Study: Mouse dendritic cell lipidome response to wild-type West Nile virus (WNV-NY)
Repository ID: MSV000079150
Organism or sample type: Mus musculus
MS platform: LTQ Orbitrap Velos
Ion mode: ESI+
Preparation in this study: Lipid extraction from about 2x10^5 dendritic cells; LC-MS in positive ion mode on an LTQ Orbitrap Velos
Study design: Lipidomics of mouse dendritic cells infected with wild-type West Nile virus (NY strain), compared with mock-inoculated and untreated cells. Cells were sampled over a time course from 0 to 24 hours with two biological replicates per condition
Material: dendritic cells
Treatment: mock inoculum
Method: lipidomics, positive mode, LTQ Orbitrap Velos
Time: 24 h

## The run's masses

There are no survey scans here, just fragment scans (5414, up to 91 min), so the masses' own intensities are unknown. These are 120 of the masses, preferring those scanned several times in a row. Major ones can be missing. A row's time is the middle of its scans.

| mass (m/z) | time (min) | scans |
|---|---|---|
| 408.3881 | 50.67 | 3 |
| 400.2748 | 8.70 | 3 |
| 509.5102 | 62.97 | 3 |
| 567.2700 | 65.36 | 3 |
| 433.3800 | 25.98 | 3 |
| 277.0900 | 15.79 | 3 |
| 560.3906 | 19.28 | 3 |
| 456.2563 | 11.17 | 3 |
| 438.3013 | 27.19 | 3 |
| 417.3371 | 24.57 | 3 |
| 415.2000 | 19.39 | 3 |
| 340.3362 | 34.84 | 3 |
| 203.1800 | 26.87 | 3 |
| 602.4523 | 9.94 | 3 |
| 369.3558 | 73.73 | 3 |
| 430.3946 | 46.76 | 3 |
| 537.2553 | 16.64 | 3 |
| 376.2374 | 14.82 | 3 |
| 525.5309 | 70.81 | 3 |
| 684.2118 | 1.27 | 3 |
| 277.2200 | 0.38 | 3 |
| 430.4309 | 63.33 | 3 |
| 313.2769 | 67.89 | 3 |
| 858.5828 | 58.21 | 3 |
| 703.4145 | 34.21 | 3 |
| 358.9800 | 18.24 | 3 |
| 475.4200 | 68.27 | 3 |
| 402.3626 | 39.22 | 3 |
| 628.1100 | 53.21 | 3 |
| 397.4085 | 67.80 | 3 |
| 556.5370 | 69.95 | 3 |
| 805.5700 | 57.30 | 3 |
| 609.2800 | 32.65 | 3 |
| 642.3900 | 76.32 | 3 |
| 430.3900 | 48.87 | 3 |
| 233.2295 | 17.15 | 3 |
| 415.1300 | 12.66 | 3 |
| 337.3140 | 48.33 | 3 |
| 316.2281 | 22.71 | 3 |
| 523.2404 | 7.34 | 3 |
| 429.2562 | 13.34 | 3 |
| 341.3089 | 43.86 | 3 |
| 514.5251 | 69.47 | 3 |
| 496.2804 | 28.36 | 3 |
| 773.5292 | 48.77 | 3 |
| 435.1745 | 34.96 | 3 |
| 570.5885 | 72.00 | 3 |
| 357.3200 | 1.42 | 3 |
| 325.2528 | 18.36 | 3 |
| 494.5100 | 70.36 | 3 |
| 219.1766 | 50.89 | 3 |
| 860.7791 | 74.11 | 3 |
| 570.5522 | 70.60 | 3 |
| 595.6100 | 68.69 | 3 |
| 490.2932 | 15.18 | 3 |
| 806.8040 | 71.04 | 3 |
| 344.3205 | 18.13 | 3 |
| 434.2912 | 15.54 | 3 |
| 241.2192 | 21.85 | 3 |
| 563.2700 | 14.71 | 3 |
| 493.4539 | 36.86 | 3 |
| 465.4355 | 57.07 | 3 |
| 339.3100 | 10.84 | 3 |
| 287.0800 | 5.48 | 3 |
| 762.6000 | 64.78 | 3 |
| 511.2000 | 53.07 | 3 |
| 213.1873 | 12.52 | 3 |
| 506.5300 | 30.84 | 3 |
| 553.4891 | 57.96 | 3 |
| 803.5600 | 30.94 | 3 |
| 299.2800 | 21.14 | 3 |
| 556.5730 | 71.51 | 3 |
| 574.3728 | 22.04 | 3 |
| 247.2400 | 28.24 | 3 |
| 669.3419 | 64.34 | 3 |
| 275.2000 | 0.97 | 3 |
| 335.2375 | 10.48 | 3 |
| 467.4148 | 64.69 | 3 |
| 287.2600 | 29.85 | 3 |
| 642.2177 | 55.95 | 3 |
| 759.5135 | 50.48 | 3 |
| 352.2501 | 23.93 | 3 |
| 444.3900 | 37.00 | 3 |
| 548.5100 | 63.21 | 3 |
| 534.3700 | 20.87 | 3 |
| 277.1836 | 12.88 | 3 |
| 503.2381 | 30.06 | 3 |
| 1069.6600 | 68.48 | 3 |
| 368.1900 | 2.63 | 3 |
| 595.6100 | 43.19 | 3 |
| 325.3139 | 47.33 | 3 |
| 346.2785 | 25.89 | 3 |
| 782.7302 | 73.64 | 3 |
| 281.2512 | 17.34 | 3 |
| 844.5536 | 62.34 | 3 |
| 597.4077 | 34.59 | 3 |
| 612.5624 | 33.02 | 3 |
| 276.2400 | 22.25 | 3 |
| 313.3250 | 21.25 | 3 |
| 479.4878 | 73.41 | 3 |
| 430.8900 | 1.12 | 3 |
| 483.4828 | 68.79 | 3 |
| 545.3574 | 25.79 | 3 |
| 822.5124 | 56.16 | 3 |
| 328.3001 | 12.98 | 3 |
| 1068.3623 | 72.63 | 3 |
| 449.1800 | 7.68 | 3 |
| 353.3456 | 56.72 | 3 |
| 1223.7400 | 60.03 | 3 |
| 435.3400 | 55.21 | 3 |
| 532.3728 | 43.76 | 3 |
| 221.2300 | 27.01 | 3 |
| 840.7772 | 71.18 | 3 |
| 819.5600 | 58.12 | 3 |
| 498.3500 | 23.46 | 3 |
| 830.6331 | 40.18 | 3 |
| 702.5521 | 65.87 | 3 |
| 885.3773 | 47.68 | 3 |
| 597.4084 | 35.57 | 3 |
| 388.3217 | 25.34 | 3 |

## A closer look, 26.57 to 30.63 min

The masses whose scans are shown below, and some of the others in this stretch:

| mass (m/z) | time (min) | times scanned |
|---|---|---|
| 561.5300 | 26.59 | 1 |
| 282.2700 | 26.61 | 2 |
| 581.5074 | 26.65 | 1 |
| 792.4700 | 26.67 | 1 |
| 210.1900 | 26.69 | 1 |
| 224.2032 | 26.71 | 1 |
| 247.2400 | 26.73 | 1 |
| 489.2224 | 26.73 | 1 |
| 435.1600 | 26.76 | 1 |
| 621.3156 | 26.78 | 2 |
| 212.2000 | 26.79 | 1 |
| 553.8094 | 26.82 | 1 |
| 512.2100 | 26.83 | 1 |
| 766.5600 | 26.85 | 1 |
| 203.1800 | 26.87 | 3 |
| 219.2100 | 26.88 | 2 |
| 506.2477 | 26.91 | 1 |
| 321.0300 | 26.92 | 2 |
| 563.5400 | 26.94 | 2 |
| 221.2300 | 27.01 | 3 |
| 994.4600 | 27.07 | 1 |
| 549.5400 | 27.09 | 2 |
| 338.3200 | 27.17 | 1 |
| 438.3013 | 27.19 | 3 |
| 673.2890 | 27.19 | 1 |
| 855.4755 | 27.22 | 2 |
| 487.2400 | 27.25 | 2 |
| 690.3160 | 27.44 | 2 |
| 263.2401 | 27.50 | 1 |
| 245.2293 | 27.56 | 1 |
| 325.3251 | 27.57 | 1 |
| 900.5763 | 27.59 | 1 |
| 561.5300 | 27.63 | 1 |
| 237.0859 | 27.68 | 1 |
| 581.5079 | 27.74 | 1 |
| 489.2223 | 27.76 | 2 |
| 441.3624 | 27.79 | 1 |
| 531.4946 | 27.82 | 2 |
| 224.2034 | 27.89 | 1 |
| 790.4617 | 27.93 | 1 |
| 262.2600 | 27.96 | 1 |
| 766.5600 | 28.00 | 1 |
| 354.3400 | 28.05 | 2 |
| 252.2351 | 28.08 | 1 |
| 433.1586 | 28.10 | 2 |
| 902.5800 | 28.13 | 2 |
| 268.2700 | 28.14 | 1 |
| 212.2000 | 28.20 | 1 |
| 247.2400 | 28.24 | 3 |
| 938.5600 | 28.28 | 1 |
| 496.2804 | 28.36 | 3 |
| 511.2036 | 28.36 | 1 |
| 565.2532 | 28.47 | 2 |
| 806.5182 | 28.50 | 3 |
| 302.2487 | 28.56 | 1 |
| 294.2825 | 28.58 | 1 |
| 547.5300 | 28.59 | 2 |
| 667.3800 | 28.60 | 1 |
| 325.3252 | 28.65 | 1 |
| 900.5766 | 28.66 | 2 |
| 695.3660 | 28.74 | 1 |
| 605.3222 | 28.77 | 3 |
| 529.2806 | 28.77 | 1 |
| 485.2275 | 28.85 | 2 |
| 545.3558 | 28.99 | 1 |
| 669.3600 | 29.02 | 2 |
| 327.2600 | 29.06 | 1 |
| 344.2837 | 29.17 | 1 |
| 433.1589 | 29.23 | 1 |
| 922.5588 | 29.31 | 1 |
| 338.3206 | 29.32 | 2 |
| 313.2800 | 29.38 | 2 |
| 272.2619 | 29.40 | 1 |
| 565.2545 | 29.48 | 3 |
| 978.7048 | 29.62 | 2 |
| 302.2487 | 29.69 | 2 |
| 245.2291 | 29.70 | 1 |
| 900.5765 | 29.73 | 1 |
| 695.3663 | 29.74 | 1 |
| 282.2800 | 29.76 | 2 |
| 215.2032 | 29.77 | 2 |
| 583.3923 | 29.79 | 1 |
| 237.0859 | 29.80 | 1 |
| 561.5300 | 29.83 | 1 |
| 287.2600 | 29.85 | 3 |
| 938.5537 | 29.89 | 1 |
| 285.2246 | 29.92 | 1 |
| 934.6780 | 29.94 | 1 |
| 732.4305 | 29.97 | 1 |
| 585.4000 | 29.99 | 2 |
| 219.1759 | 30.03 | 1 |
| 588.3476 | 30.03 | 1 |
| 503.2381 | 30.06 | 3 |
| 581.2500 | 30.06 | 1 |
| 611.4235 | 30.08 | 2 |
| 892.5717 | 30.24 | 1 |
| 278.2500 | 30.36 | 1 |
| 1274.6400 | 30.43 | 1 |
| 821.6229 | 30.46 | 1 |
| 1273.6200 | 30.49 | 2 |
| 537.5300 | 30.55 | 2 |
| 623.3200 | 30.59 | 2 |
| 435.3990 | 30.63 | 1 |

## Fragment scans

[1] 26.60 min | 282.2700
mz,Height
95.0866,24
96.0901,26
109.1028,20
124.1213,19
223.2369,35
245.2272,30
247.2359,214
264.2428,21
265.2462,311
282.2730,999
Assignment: No annotation.

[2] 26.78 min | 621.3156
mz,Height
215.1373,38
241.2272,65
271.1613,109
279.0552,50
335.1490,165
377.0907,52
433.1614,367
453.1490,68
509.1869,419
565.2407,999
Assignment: Ion formula C33H51O7P2+; adduct and structure open. This scan alone may not settle the call. Some main peaks are unassigned, so the spectrum may be mixed.

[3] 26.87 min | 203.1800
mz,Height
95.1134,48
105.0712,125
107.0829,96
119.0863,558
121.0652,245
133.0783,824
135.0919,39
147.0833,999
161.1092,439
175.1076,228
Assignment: Ion formula C15H23+; adduct and structure open. This scan alone may not settle the call. Some main peaks are unassigned, so the spectrum may be mixed.

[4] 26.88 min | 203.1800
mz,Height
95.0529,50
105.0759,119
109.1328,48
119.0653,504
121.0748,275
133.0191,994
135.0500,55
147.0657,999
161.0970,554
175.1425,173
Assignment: Ion formula C15H23+; adduct and structure open. This scan alone may not settle the call. Some main peaks are unassigned, so the spectrum may be mixed.

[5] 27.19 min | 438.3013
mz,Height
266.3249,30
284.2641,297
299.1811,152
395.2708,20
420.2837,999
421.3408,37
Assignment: Ion formula C21H45NO6P+; adduct and structure open. This scan alone may not settle the call.

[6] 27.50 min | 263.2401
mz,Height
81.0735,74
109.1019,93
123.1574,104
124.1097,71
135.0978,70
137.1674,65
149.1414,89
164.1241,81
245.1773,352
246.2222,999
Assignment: No confident match or formula.

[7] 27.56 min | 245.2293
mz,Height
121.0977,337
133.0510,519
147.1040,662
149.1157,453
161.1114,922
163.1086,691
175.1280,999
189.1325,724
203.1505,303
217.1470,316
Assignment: Tentative composition C18H29+. This scan alone may not settle the call. Some main peaks are unassigned, so the spectrum may be mixed.

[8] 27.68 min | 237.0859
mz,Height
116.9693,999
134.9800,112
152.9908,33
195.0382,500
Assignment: Likely calcium adduct ion: CaC8H21O3S+. (p = 0.93)

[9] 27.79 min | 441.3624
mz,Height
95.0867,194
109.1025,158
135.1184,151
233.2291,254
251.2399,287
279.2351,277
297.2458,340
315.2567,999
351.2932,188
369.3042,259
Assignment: Candidate ion formulas, none certain: C26H49O5+ 0.68. The first would be C26H48O5 as [M+H]+. Under C26H49O5+: fragments: 369.3042 C22H41O4+, 351.2932 C22H39O3+, 315.2567 C18H35O4+, 297.2458 C18H33O3+, 279.2351 C18H31O2+, 251.2399 C17H31O+, 233.2291 C17H29+, 135.1184 C10H15+, 109.1025 C8H13+, 95.0867 C7H11+.

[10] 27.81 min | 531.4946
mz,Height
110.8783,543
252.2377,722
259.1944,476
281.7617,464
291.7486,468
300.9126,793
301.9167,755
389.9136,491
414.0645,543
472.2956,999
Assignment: Tentative composition C34H63N2O2+. This scan alone may not settle the call.

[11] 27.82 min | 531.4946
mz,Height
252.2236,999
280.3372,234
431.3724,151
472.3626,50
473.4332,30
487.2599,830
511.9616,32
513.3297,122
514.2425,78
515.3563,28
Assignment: Tentative composition C34H63N2O2+. This scan alone may not settle the call.

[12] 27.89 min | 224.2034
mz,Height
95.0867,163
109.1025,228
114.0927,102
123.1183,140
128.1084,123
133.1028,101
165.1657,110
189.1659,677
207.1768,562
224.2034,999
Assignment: Tentatively the lipid FA 14:2 amide (C14H25NO, [M+H]+). (p = 0.75).
Peak formulas, by exact mass:
m/z 95.0867 C7H11+
m/z 109.1025 C8H13+
m/z 114.0927 C6H12NO+
m/z 123.1183 C9H15+
m/z 128.1084 C7H14NO+
m/z 165.1657 C12H21+
m/z 189.1659 C14H21+
m/z 207.1768 C14H23O+
m/z 224.2034 precursor

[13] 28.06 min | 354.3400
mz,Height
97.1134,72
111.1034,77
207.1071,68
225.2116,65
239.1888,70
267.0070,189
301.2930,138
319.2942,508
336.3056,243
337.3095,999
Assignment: Tentative composition C22H44NO2+.

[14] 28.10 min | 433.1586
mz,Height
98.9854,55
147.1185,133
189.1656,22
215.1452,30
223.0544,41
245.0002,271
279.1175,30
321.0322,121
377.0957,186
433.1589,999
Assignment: Candidate ion formulas, none certain: C19H31O7P2+ 0.12. Neutral losses: C4H8 to 377.0957. By mass alone: 147.1185 C11H15+.

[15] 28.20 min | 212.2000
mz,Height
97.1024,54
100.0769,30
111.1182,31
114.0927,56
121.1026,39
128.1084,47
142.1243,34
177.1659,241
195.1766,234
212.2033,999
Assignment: C13H26NO+; most likely C13H25NO as [M+H]+. No structure assigned. (p = 0.86).
Peak formulas, by exact mass:
m/z 97.1024 C7H13+
m/z 100.0769 C5H10NO+
m/z 111.1182 C8H15+
m/z 114.0927 C6H12NO+
m/z 128.1084 C7H14NO+
m/z 142.1243 C8H16NO+
m/z 177.1659 C13H21+
m/z 195.1766 C13H23O+
m/z 212.2033 precursor

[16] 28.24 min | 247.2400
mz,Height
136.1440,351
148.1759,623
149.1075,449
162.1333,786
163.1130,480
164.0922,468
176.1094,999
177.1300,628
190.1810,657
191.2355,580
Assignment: Not annotated.

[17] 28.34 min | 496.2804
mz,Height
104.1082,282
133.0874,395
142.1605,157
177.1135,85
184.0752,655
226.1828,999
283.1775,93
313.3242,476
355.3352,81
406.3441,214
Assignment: By mass alone: 142.1605 C9H20N+, 133.0874 C6H13O3+, 104.1082 C5H14NO+. Often a marker: 133.0874 (polyethylene glycol unit), 104.1082 (choline); isomers are possible.

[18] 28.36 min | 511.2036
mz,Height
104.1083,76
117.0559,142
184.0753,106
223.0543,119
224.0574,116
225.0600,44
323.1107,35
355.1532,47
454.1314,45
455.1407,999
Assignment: Neutral losses: C4H8 to 455.1407. By mass alone: 117.0559 C5H9O3+, 104.1083 C5H14NO+.

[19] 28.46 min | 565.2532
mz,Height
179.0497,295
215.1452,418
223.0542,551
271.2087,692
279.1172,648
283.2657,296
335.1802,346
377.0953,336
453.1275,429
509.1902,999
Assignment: Tentative composition C29H43O7P2+. (p = 0.58).
Peak formulas, by exact mass:
m/z 179.0497 C6H12O4P+
m/z 215.1452 C15H19O+
m/z 223.0542 C11H12O3P+
m/z 271.2087 C19H27O+
m/z 279.1172 C15H20O3P+
m/z 283.2657 C18H35O2+
m/z 377.0953 C15H23O7P2+
m/z 453.1275 C21H27O7P2+
m/z 509.1902 C25H35O7P2+

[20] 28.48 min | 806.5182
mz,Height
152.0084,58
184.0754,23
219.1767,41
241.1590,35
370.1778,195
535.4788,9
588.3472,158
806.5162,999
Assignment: [M+Na]+ of C48H69N3O6; a weak lead is CC(C)Cc1cc(Cn2c(=O)n(Cc3cc(CC(C)C)c(O)c(C(C)(C)C)c3)c(=O)n(Cc3cc(CC(C)C)c(O)c(C(C)(C)C)c3)c2=O)cc(C(C)(C)C)c1O or something close to it. (p = 0.51).
Peak formulas, by exact mass:
m/z 152.0084 C3H3N3NaO3+
m/z 184.0754 C10H11NNaO+
m/z 219.1767 C15H23O+
m/z 241.1590 C15H22NaO+
m/z 370.1778 C18H25N3NaO4+
m/z 588.3472 C33H47N3NaO5+
m/z 806.5162 precursor

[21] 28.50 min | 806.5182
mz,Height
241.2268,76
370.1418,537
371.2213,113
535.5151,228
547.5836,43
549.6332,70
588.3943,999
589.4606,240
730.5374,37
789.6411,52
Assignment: C48H69N3NaO6+; most likely C48H69N3O6 as [M+Na]+. No structure assigned. This scan alone may not settle the call. (p = 0.75).
Peak formulas, by exact mass:
m/z 370.1418 C17H21N3NaO5+
m/z 588.3943 C35H53N2NaO4+•

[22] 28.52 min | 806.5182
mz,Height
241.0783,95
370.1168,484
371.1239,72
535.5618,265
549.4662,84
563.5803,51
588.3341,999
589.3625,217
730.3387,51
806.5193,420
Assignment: C48H69N3NaO6+; most likely C48H69N3O6 as [M+Na]+. No structure assigned. This scan alone may not settle the call. (p = 0.75).
Peak formulas, by exact mass:
m/z 241.0783 C17H9N2+
m/z 370.1168 C17H19N2NaO6+•
m/z 371.1239 C26H15N2O+
m/z 588.3341 C34H47NNaO6+
m/z 589.3625 C38H48NNaO3+•
m/z 806.5193 precursor

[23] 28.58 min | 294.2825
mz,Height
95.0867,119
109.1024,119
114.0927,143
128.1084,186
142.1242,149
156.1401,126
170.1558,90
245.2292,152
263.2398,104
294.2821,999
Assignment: Probably FA 18:2 amide of methylamine, C19H35NO, as [M+H]+. (p = 0.84).
Peak formulas, by exact mass:
m/z 95.0867 C7H11+
m/z 109.1024 C8H13+
m/z 114.0927 C6H12NO+
m/z 128.1084 C7H14NO+
m/z 142.1242 C8H16NO+
m/z 156.1401 C9H18NO+
m/z 170.1558 C10H20NO+
m/z 245.2292 C18H29+
m/z 263.2398 C18H31O+
m/z 294.2821 precursor

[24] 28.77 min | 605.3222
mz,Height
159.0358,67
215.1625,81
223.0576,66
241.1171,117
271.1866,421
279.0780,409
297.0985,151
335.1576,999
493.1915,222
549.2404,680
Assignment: [M+H]+ of C33H50O6P2, probably Bis (2,4-di-tert-butylphenyl) pentaerythritol diphosphite, CC(C)(C)c1ccc(OP2OCC3(CO2)COP(Oc2ccc(C(C)(C)C)cc2C(C)(C)C)OC3)c(C(C)(C)C)c1. This scan alone may not settle the call. (p = 0.73).
Peak formulas, by exact mass:
m/z 159.0358 C3H13O3P2+
m/z 335.1576 C15H29O4P2+
Ranked candidates for C33H50O6P2 [M+H]+:
Bis (2,4-di-tert-butylphenyl) pentaerythritol diphosphite, CC(C)(C)c1ccc(OP2OCC3(CO2)COP(Oc2ccc(C(C)(C)C)cc2C(C)(C)C)OC3)c(C(C)(C)C)c1 (73%)
not listed (27%)

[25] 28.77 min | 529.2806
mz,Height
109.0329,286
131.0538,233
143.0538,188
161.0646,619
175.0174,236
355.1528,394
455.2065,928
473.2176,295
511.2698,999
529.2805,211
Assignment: Neutral losses: H2O to 511.2698, C4H8 to 473.2176.

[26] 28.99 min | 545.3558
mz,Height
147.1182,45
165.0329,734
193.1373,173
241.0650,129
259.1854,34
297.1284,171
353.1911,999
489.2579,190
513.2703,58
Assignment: Tentative composition C31H50N2O4P+. Another ion of the same compound would help confirm this. (p = 0.54).
Peak formulas, by exact mass:
m/z 147.1182 C11H15+
m/z 165.0329 C5H10O4P+
m/z 241.0650 C11H14O4P+

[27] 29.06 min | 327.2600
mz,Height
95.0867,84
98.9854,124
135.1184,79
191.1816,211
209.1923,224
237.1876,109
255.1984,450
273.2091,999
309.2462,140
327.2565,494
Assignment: By mass alone: 95.0867 C7H11+.

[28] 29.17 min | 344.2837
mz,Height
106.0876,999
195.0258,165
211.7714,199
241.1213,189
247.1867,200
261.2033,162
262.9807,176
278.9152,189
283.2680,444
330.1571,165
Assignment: Ion formula C19H38NO4+; adduct and structure open. This scan alone may not settle the call.

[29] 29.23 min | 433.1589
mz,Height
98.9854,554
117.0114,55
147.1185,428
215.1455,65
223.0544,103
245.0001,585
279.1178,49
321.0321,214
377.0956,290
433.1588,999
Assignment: Neutral losses: C4H8 to 377.0956. By mass alone: 147.1185 C11H15+.

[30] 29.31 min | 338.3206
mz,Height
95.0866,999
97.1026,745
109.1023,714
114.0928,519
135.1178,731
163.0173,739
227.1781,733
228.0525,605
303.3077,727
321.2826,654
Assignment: By mass alone: 135.1178 C10H15+, 114.0928 C6H12NO+, 109.1023 C8H13+, 97.1026 C7H13+, 95.0866 C7H11+.

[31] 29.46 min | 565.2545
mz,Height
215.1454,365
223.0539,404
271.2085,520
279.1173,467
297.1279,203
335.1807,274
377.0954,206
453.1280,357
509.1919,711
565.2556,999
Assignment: Tentative composition C29H43O7P2+. (p = 0.58).
Peak formulas, by exact mass:
m/z 215.1454 C15H19O+
m/z 223.0539 C11H12O3P+
m/z 271.2085 C19H27O+
m/z 279.1173 C15H20O3P+
m/z 297.1279 C15H22O4P+
m/z 335.1807 C19H28O3P+
m/z 377.0954 C15H23O7P2+
m/z 453.1280 C21H27O7P2+
m/z 509.1919 C25H35O7P2+
m/z 565.2556 precursor

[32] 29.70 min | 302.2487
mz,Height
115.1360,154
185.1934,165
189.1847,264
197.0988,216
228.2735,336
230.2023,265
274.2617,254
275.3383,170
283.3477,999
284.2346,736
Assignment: Ion formula C18H33NNaO+; adduct and structure open. Another ion of the same compound would help confirm this.

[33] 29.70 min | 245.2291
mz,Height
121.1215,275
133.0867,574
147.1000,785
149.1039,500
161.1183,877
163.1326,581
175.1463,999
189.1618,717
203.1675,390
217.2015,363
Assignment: Tentative composition C18H29+. This scan alone may not settle the call. Some main peaks are unassigned, so the spectrum may be mixed.

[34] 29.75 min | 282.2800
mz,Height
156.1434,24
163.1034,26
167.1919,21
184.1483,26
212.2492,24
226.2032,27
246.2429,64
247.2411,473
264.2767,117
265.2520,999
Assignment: Tentative composition C18H36NO+. This scan alone may not settle the call.

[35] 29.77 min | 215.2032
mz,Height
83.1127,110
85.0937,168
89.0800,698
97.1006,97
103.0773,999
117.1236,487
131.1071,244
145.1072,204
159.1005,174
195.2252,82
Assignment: Ion formula C13H27O2+; adduct and structure open. This scan alone may not settle the call. Some main peaks are unassigned, so the spectrum may be mixed.

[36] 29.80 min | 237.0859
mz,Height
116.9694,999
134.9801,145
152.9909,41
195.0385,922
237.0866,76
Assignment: Likely calcium adduct ion: CaC8H21O3S+. (p = 0.93)

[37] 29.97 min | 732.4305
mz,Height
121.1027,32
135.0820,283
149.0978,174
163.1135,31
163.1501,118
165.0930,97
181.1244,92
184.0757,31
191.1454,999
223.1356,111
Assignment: Tentative composition C42H58N3O8+. (p = 0.77).
Peak formulas, by exact mass:
m/z 135.0820 C9H11O+
m/z 149.0978 C10H13O+
m/z 163.1501 C12H19+
m/z 165.0930 C10H13O2+
m/z 181.1244 C11H17O2+
m/z 191.1454 C13H19O+
m/z 223.1356 C13H19O3+

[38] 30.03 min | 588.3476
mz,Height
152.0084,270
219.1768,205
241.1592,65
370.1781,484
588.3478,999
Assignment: [M+Na]+ of C33H47N3O5, probably CC(C)(C)c1cc(Cn2c(=O)[nH]c(=O)n(Cc3cc(C(C)(C)C)c(O)c(C(C)(C)C)c3)c2=O)cc(C(C)(C)C)c1O. (p = 0.75).
Peak formulas, by exact mass:
m/z 152.0084 C3H3N3NaO3+
m/z 219.1768 C15H23O+ (*Cc1cc(C(C)(C)C)c(O)c(C(C)(C)C)c1)
m/z 241.1592 C15H22NaO+
m/z 370.1781 C18H25N3NaO4+
m/z 588.3478 precursor
Ranked candidates for C33H47N3O5 [M+Na]+:
CC(C)(C)c1cc(Cn2c(=O)[nH]c(=O)n(Cc3cc(C(C)(C)C)c(O)c(C(C)(C)C)c3)c2=O)cc(C(C)(C)C)c1O (75%)
not listed (25%)

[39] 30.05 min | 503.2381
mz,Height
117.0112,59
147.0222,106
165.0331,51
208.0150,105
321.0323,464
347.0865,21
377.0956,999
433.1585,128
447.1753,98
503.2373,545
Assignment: Candidate ion formulas, none certain: C24H41O7P2+ 0.27.

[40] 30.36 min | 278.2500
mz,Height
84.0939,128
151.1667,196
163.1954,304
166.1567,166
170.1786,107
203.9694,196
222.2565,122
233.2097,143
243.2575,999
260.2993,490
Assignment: Tentative composition C18H32NO+. This scan alone may not settle the call. Some main peaks are unassigned, so the spectrum may be mixed.

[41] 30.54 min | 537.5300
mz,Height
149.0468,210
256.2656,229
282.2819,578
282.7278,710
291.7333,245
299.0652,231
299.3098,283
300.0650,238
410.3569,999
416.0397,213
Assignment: No annotation.

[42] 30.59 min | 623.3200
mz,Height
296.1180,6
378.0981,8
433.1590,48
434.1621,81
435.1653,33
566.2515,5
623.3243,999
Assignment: Tentative composition C33H51O7P2+. What was isolated is the M+2 isotope of that ion.

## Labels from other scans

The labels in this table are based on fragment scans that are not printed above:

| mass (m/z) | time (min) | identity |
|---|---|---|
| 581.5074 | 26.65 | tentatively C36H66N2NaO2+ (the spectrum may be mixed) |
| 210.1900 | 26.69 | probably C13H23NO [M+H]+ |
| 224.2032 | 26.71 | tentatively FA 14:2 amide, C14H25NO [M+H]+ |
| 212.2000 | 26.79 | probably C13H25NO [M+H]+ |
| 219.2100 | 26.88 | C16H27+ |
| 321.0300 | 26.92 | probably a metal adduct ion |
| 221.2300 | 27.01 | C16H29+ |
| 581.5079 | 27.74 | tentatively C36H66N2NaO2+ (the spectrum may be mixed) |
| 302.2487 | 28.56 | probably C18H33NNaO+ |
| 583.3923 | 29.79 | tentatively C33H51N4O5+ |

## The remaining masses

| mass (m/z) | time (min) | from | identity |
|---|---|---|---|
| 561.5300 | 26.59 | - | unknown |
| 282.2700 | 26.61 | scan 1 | unknown |
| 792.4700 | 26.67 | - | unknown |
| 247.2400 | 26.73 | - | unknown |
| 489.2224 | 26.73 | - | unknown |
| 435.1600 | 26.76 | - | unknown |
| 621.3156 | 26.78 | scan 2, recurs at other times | probably C33H51O7P2+ (the spectrum may be mixed) (perhaps background, or a peak's tail) |
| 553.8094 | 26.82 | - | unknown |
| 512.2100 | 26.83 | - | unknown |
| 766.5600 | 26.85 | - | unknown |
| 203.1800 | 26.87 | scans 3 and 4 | probably C15H23+ (the spectrum may be mixed) |
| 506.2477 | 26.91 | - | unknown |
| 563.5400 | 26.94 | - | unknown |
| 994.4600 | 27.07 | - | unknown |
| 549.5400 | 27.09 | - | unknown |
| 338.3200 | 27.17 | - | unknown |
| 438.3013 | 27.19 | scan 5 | probably C21H45NO6P+ |
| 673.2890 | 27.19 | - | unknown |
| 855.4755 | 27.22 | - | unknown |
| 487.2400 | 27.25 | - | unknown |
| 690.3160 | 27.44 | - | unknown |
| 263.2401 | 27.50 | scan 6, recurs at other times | unknown (perhaps background, or a peak's tail) |
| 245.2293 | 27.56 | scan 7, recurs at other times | tentatively C18H29+ (the spectrum may be mixed) (perhaps background, or a peak's tail) |
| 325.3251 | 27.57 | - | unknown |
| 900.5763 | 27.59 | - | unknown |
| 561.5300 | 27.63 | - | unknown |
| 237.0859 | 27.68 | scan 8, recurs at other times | probably a calcium adduct ion (perhaps background, or a peak's tail) |
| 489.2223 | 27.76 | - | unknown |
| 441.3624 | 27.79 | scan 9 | unknown |
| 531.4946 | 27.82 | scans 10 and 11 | tentatively C34H63N2O2+ |
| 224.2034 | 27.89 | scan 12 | tentatively FA 14:2 amide, C14H25NO [M+H]+ |
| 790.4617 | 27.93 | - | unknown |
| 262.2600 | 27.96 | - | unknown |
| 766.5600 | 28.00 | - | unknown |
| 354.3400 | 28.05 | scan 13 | tentatively C22H44NO2+ |
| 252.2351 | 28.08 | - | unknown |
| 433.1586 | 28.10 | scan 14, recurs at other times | unknown (perhaps background, or a peak's tail) |
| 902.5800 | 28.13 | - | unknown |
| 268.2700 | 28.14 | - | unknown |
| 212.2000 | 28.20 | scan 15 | probably C13H25NO [M+H]+ |
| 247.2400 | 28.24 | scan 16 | unknown |
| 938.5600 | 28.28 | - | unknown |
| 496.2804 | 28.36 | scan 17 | unknown |
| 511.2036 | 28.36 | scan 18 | unknown |
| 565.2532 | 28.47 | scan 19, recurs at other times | tentatively C29H43O7P2+ (perhaps background, or a peak's tail) |
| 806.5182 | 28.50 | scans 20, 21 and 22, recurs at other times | tentatively CC(C)Cc1cc(Cn2c(=O)n(Cc3cc(CC(C)C)c(O)c(C(C)(C)C)c3)c(=O)n(Cc3cc(CC(C)C)c(O)c(C(C)(C)C)c3)c2=O)cc(C(C)(C)C)c1O or an isomer, C48H69N3O6 [M+Na]+, usually a lab contaminant (perhaps background, or a peak's tail) |
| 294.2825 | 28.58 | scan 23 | likely FA 18:2 amide of methylamine, C19H35NO [M+H]+ |
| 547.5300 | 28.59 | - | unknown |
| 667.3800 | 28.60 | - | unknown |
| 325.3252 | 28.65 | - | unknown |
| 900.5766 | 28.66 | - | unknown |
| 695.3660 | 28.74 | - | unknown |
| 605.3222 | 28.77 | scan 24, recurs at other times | likely Bis (2,4-di-tert-butylphenyl) pentaerythritol diphosphite, C33H50O6P2 [M+H]+, usually a lab contaminant (perhaps background, or a peak's tail) |
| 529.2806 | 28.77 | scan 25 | unknown |
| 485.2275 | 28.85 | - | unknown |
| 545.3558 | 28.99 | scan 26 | tentatively C31H50N2O4P+ |
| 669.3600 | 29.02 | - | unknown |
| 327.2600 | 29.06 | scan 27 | unknown |
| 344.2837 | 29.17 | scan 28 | probably C19H38NO4+ |
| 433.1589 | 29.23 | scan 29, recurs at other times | unknown (perhaps background, or a peak's tail) |
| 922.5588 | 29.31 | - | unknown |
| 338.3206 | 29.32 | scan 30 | unknown |
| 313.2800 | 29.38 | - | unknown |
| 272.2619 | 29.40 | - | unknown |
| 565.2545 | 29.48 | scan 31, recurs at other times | tentatively C29H43O7P2+ (perhaps background, or a peak's tail) |
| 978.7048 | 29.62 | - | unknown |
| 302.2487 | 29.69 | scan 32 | probably C18H33NNaO+ |
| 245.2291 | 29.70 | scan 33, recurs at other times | tentatively C18H29+ (the spectrum may be mixed) (perhaps background, or a peak's tail) |
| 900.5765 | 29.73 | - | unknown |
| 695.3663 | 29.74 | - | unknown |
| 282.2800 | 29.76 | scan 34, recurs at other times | tentatively C18H36NO+ (perhaps background, or a peak's tail) |
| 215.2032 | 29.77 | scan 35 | probably C13H27O2+ (the spectrum may be mixed) |
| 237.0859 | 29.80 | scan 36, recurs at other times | probably a calcium adduct ion (perhaps background, or a peak's tail) |
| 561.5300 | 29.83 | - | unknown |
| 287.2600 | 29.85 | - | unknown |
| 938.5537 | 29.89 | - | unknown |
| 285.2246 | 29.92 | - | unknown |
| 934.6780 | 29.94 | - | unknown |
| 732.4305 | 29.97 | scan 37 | tentatively C42H58N3O8+ |
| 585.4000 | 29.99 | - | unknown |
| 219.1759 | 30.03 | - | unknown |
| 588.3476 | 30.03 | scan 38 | likely CC(C)(C)c1cc(Cn2c(=O)[nH]c(=O)n(Cc3cc(C(C)(C)C)c(O)c(C(C)(C)C)c3)c2=O)cc(C(C)(C)C)c1O, C33H47N3O5 [M+Na]+, usually a lab contaminant |
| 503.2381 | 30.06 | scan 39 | unknown |
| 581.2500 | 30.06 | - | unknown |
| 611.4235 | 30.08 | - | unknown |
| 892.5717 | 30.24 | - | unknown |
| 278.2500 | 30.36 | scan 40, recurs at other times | tentatively C18H32NO+ (the spectrum may be mixed) (perhaps background, or a peak's tail) |
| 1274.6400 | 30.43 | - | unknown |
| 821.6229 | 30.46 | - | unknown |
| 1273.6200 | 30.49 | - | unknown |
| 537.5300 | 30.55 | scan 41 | unknown |
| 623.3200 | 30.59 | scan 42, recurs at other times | perhaps an isotope peak of C33H51O7P2+ (perhaps background, or a peak's tail) |
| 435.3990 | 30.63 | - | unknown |